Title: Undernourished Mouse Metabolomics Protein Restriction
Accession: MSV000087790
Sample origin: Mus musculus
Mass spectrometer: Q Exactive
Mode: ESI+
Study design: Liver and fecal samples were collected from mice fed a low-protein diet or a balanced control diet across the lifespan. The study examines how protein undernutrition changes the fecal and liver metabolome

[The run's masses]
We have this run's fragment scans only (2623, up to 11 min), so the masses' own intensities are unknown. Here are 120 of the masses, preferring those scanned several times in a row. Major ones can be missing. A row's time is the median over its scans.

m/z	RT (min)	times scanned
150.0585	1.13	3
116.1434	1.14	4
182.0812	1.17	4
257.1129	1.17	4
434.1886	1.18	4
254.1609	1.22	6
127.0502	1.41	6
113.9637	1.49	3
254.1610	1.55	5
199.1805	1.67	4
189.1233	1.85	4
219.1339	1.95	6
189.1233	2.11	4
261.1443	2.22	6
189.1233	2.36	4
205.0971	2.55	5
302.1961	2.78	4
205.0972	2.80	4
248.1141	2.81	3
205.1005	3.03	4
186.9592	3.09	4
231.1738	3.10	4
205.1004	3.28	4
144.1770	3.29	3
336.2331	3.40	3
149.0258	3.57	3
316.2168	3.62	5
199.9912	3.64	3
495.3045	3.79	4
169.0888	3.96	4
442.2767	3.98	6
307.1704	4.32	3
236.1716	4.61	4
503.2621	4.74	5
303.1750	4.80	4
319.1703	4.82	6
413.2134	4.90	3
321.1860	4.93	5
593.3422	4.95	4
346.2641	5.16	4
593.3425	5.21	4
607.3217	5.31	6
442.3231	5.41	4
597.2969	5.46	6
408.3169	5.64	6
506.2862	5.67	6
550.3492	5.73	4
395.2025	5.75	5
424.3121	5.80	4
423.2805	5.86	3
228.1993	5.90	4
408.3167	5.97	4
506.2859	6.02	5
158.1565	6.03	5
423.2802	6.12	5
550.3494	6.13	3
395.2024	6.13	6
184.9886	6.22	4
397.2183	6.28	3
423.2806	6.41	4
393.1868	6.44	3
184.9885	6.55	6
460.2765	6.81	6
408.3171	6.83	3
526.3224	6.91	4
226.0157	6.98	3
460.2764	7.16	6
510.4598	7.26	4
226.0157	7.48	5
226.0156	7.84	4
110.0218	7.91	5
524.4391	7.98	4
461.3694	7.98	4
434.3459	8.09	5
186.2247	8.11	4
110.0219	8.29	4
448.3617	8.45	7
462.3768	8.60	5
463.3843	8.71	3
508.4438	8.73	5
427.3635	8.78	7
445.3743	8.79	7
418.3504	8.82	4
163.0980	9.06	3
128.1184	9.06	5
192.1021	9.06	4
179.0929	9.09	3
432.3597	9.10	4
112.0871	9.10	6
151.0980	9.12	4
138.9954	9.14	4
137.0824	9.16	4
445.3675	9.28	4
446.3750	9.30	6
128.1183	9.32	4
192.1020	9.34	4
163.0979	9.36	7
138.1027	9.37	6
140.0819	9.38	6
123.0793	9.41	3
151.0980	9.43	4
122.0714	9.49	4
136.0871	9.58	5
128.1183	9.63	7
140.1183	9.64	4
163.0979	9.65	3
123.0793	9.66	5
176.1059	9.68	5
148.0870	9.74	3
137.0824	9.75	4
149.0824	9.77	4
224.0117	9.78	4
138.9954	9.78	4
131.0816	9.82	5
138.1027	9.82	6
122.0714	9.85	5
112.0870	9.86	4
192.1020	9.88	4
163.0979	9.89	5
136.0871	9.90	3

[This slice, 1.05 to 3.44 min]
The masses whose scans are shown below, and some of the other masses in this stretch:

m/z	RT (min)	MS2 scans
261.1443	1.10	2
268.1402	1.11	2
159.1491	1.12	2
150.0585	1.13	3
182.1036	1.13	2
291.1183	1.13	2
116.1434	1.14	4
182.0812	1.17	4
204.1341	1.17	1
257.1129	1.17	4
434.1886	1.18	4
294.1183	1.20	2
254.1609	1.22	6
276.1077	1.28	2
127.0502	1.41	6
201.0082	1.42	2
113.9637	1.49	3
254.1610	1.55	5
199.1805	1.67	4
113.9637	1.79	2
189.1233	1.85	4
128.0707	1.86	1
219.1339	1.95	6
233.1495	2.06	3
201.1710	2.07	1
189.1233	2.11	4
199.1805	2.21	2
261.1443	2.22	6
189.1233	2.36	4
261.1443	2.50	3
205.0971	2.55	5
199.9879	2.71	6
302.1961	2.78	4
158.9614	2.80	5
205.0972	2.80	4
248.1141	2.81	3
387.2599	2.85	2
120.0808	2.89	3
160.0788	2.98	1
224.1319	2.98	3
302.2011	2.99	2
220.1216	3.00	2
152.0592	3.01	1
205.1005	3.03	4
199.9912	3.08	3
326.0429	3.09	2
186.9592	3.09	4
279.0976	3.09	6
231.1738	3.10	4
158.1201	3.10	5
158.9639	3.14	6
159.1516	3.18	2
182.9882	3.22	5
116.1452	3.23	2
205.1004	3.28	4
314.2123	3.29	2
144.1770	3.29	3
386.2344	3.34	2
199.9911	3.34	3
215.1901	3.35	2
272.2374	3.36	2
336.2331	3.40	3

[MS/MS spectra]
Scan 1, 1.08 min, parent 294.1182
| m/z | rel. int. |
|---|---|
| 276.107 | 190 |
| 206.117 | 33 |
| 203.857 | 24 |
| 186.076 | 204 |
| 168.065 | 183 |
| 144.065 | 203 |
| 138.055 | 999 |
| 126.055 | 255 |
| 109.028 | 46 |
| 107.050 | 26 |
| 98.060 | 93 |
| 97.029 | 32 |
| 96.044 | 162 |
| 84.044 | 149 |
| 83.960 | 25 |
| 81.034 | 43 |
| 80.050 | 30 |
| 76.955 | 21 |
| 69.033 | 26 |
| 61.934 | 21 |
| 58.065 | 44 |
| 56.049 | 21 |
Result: C11H19NO8, seen as [M+H]+. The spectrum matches N-Acetylmuramic Acid, CC(=O)NC1C(O)OC(CO)C(O)C1OC(C)C(=O)O (MSI level 2).

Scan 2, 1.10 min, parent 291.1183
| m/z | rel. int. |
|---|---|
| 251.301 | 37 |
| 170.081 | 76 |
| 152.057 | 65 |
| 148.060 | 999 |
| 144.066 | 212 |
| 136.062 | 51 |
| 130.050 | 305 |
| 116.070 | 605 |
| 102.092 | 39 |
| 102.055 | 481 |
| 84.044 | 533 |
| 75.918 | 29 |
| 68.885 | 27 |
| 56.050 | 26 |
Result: Tentatively CC(O)C(=O)NC(C)C(=O)NC(CCC(=O)O)C(=O)O or a related isomer (C11H18N2O7, [M+H]+). Likely class: Carboxylic acids and derivatives.

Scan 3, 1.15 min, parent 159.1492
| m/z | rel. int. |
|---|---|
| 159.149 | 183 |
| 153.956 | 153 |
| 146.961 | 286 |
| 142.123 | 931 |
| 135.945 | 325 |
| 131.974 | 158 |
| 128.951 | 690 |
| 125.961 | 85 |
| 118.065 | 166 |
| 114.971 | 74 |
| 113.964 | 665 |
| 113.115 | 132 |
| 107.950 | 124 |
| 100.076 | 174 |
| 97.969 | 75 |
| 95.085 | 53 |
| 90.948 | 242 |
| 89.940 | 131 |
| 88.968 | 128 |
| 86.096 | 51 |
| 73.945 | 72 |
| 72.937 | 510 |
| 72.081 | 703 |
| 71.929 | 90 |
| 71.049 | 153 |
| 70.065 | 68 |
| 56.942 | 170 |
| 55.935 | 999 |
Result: Precursor loses NH3 to 142.123, C3H9N to 100.076. Ion C8H19N2O+, likely [M+H]+ of C8H18N2O; structure open. Much of the strong signal is not assigned to this ion.

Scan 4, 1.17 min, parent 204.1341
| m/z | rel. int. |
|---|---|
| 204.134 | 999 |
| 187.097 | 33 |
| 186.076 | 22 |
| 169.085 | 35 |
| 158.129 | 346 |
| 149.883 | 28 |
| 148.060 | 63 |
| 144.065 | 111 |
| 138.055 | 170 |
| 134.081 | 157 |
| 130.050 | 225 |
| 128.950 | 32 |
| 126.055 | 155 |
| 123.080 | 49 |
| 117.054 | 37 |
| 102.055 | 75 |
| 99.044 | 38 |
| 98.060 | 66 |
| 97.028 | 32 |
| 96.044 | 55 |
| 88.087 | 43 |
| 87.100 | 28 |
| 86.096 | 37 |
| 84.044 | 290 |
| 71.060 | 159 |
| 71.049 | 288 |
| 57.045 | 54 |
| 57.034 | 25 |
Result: Precursor loses CH2O2 to 158.129. Ion formula probably C8H18N3O3+.

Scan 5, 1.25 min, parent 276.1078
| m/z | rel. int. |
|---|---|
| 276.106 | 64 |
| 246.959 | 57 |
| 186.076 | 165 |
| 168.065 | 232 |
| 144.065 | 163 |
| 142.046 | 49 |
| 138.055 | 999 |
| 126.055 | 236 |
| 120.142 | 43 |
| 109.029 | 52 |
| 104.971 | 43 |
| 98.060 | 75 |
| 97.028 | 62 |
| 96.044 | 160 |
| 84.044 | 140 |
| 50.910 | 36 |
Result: Elutes with scan 1, and the two masses fit one molecule, C11H19NO8, as [M+H]+ there and [M+H-H2O]+ here. So this ion is probably C11H18NO7+.

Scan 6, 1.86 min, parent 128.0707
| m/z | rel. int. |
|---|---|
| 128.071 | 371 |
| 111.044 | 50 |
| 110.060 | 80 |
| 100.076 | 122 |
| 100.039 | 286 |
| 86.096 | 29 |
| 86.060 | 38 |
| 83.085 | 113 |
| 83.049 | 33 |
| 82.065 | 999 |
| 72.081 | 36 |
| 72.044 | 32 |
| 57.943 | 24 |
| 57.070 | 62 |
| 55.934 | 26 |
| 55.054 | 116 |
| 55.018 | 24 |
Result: The ion is C6H10NO2+. Likely class: Carboxylic acids and derivatives.

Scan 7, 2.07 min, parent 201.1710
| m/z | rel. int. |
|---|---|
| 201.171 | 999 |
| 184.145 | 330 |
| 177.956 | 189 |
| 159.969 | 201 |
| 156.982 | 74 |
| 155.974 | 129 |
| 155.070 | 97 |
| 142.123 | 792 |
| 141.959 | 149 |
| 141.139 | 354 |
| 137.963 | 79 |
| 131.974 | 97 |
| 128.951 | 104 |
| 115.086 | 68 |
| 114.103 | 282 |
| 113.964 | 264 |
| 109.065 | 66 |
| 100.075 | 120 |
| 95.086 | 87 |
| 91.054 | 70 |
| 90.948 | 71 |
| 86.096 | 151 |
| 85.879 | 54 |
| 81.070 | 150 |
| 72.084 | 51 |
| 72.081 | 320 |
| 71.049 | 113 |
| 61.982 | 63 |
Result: Ion C9H21N4O+, likely [M+H]+ of C9H20N4O; structure open. Likely class: Carboxylic acids and derivatives.
Candidates for C9H20N4O [M+H]+, with the chance of each:
N-[4-(diaminomethylideneamino)butyl]butanamide, CCCC(=O)NCCCCNC(=N)N (20%)
other (80%)

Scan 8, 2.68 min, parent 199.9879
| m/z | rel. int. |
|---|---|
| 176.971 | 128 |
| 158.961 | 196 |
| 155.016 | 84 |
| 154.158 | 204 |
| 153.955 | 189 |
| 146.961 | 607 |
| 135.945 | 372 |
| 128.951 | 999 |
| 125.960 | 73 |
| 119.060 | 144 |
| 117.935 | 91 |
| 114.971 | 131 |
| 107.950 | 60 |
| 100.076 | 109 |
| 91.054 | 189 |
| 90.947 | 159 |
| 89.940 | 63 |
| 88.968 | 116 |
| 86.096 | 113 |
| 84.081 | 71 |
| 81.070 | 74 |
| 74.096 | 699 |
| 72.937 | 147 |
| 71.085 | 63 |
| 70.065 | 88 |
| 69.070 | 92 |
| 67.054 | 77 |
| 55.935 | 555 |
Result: Likely inorganic or metal-containing ion.

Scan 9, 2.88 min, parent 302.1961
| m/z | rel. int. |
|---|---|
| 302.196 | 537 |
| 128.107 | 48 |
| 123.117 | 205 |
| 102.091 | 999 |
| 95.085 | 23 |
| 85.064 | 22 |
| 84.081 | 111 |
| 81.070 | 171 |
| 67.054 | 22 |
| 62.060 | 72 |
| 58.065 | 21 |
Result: Tentatively CC1(C)CC(OC(=O)CCC(=O)O)CC(C)(C)N1CCO (C15H27NO5, [M+H]+).
Candidates for C15H27NO5 [M+H]+, with the chance of each:
CC1(C)CC(OC(=O)CCC(=O)O)CC(C)(C)N1CCO (64%)
CC1(C)CC(O)CC(C)(C)N1CCOC(=O)CCC(=O)O (5%)
CCON1C(C)(C)CC(OC(=O)CCC(=O)O)CC1(C)C (4%)
CC(O)N1C(C)(C)CC(OC(=O)CCC(=O)O)CC1(C)C (3%)
other (24%)

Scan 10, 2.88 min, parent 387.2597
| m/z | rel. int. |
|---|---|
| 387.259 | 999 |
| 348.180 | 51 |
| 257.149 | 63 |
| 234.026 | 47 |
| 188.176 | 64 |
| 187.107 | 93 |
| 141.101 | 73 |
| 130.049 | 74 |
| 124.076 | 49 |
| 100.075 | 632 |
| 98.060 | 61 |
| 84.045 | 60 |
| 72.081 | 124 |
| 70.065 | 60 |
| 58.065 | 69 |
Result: Ion C18H35N4O5+, likely [M+H]+ of C18H34N4O5; structure open.

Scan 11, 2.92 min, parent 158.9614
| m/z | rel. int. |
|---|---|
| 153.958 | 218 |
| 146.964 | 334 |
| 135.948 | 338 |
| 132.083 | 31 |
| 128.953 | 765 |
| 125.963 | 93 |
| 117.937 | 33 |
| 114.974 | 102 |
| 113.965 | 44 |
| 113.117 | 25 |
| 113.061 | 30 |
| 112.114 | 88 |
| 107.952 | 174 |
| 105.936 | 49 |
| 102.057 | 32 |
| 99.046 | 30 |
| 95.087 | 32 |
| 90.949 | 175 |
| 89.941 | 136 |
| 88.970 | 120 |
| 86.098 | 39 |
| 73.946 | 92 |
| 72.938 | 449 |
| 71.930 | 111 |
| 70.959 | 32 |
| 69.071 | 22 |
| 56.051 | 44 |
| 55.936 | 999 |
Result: Likely salt cluster ion.

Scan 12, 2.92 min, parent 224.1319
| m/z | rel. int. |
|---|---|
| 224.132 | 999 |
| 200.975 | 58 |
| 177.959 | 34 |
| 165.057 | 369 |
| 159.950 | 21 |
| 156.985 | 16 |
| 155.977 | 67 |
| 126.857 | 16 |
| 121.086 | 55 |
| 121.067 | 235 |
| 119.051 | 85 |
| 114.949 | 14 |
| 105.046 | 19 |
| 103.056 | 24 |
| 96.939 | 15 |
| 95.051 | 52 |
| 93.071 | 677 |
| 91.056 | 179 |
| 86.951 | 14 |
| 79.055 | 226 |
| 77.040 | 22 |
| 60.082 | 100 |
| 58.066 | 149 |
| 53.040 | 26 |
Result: Precursor loses C3H9N to 165.057. Low-mass fragments fit 121.086 C5H13O3+.

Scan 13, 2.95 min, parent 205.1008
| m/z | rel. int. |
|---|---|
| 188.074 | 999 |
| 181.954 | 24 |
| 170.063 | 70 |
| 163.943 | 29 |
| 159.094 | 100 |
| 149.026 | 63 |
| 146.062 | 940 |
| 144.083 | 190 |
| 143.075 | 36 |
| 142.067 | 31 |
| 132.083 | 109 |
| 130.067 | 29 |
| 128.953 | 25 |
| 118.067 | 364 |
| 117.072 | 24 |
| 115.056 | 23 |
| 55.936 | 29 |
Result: Precursor loses NH3 to 188.074, CH2O2 to 159.094.

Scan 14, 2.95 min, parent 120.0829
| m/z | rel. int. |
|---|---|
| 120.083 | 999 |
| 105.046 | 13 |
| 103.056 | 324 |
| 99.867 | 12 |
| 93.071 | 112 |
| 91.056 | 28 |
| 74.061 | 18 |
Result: Precursor loses NH3 to 103.056, HCN to 93.071.

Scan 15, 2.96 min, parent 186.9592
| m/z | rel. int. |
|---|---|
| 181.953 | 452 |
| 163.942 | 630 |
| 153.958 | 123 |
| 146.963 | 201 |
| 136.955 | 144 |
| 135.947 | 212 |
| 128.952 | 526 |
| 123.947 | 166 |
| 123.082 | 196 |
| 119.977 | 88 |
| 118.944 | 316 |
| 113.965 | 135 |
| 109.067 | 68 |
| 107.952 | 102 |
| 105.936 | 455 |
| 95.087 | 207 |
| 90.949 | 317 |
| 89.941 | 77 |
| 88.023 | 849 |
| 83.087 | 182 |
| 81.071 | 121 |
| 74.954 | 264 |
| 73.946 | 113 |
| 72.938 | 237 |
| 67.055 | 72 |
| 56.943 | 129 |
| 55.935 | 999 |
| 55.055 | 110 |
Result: Likely inorganic or metal-containing ion.

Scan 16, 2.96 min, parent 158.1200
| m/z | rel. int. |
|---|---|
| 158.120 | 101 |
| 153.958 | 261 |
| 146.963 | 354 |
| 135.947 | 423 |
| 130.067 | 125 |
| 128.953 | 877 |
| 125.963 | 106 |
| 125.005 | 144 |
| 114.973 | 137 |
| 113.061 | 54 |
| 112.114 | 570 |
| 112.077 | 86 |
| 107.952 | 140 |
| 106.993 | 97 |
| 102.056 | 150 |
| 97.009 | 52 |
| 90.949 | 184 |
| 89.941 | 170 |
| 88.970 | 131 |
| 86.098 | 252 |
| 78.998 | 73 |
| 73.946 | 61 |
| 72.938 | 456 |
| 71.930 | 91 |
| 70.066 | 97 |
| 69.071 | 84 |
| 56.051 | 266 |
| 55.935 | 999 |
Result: Precursor loses CH2O2 to 112.114, C4H8 to 102.056.

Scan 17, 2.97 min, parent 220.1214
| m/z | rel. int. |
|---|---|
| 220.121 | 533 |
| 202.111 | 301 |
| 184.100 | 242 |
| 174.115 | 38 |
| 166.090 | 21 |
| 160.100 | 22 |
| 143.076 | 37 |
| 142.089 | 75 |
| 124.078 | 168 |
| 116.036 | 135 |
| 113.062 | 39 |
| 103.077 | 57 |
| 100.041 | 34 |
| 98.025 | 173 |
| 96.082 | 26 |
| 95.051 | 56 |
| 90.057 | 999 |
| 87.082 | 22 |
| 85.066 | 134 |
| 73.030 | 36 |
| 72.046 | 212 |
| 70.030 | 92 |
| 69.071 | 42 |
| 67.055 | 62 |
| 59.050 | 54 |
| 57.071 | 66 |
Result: Precursor loses H2O to 202.111, 2 H2O to 184.100.

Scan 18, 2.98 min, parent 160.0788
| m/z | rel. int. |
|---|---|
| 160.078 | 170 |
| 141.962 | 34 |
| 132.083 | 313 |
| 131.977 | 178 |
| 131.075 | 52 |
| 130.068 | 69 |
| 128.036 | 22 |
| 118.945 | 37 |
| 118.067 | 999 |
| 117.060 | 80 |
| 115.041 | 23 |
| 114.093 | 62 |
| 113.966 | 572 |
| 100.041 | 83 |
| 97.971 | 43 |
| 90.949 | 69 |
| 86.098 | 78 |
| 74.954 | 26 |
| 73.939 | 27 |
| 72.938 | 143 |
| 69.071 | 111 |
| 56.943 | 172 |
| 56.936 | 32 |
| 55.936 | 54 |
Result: Precursor loses CO to 132.083, C2H2O to 118.067.

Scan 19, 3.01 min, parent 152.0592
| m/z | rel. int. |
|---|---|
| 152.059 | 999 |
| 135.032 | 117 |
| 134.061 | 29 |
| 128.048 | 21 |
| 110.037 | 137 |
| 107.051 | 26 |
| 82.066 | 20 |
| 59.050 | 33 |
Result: Precursor loses NH3 to 135.032. Tentative formulas, best first: C4H11ClN3O+ 0.11.

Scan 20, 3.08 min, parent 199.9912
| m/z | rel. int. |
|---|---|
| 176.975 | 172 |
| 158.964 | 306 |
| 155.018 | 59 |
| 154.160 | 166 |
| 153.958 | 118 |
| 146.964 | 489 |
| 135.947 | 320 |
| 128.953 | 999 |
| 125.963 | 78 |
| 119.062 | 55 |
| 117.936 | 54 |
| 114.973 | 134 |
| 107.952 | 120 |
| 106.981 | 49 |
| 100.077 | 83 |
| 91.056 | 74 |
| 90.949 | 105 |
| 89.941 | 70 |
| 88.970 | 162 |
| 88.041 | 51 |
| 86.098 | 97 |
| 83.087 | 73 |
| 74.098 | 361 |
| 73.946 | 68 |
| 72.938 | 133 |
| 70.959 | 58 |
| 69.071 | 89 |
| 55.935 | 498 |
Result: Likely inorganic or metal-containing ion.

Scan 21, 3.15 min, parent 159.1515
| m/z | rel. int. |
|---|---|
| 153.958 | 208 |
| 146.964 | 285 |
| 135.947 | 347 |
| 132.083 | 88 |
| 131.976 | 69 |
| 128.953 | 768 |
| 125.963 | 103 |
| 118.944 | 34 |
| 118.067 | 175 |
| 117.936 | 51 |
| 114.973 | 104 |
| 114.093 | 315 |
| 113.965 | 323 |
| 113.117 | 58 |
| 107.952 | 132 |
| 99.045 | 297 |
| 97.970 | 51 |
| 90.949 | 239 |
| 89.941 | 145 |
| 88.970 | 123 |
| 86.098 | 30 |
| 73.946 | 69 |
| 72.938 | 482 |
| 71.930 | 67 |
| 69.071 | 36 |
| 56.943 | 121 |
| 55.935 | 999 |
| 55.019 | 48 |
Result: Likely inorganic or metal-containing ion.

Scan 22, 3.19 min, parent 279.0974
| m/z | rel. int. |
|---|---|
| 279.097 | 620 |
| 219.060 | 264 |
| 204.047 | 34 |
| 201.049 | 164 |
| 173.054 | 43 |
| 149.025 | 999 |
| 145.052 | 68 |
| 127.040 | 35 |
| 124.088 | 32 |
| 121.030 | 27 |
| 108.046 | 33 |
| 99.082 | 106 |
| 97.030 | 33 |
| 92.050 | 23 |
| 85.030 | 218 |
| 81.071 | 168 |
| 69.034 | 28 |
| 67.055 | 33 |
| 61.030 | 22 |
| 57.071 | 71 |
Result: Precursor loses C6H6 to 201.049. Ion formula probably C13H15N2O5+. This spectrum alone may not be enough to confirm it.

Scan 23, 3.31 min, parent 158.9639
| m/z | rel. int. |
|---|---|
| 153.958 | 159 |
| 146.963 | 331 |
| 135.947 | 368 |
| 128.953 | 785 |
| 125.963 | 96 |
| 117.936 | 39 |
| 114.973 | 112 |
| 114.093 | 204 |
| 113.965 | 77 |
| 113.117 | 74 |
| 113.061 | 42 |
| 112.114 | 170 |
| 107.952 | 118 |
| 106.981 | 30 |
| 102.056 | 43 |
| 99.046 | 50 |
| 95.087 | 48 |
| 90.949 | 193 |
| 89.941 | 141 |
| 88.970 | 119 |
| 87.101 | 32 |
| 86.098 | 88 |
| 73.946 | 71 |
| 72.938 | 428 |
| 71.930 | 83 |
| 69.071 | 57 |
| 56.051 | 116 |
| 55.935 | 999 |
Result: Likely salt cluster ion.

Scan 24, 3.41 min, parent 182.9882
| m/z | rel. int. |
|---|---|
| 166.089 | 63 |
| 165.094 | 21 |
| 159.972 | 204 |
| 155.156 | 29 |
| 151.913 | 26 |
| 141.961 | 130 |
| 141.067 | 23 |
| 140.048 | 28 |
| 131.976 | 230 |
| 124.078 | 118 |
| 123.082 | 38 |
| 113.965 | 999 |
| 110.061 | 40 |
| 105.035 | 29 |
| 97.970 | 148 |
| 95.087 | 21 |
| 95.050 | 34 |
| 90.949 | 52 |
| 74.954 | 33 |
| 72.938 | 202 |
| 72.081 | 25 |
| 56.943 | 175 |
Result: Likely inorganic or metal-containing ion.

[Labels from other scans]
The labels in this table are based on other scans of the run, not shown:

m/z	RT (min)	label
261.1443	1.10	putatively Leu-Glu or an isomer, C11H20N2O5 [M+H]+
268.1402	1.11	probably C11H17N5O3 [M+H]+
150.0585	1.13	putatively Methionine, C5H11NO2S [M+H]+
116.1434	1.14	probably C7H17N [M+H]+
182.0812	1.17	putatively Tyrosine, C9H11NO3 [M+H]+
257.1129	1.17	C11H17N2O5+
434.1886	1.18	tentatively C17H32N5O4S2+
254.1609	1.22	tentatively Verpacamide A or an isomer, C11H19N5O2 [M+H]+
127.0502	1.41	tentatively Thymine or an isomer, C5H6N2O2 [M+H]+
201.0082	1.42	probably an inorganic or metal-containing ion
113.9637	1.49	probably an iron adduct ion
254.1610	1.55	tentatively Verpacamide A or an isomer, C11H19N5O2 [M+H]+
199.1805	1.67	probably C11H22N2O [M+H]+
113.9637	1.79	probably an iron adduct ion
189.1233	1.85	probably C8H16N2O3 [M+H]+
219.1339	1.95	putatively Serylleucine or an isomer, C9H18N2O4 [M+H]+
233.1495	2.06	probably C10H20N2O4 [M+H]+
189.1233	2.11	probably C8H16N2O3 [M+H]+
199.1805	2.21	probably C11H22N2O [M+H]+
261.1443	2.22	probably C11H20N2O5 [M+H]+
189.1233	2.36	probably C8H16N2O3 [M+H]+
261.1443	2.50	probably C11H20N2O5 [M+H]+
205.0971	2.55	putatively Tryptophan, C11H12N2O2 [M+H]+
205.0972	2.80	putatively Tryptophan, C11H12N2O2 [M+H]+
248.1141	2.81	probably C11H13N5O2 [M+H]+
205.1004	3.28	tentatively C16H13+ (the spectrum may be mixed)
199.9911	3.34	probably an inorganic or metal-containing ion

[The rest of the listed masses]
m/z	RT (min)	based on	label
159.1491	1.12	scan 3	probably C8H18N2O [M+H]+ (the spectrum may be mixed)
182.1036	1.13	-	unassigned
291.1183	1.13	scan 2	tentatively CC(O)C(=O)NC(C)C(=O)NC(CCC(=O)O)C(=O)O or an isomer, C11H18N2O7 [M+H]+
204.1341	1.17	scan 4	tentatively C8H18N3O3+
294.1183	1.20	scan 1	putatively N-Acetylmuramic Acid, C11H19NO8 [M+H]+
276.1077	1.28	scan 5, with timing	probably [M+H-H2O]+ of the molecule that gives 294.1183 (putatively N-Acetylmuramic Acid)
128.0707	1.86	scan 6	C6H10NO2+
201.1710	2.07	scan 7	probably C9H20N4O [M+H]+
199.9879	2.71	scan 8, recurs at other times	probably an inorganic or metal-containing ion (perhaps background, or a peak's tail)
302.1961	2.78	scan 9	tentatively CC1(C)CC(OC(=O)CCC(=O)O)CC(C)(C)N1CCO, C15H27NO5 [M+H]+, usually a lab contaminant
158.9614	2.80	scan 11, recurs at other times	probably a salt cluster ion (perhaps background, or a peak's tail)
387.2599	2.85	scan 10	probably C18H34N4O5 [M+H]+
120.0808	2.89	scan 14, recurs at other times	unassigned (perhaps background, or a peak's tail)
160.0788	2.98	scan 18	unassigned
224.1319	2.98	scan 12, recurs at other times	unassigned (perhaps background, or a peak's tail)
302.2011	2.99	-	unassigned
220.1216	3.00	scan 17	unassigned
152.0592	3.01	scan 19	unassigned
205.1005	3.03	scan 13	unassigned
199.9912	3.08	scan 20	probably an inorganic or metal-containing ion
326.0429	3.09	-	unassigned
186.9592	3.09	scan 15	probably an inorganic or metal-containing ion
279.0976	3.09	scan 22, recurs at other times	tentatively C13H15N2O5+ (perhaps background, or a peak's tail)
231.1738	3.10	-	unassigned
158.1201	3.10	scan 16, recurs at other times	unassigned (perhaps background, or a peak's tail)
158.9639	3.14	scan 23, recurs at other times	probably a salt cluster ion (perhaps background, or a peak's tail)
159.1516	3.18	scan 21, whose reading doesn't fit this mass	unassigned
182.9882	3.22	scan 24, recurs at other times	probably an inorganic or metal-containing ion (perhaps background, or a peak's tail)
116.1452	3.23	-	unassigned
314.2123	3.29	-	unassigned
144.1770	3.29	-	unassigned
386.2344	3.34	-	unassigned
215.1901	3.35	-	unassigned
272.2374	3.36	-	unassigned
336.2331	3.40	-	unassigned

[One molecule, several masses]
- At 1.20 min, 2 masses probably come from one molecule, putatively N-Acetylmuramic Acid (C11H19NO8): 294.1183 [M+H]+ and 276.1077 [M+H-H2O]+.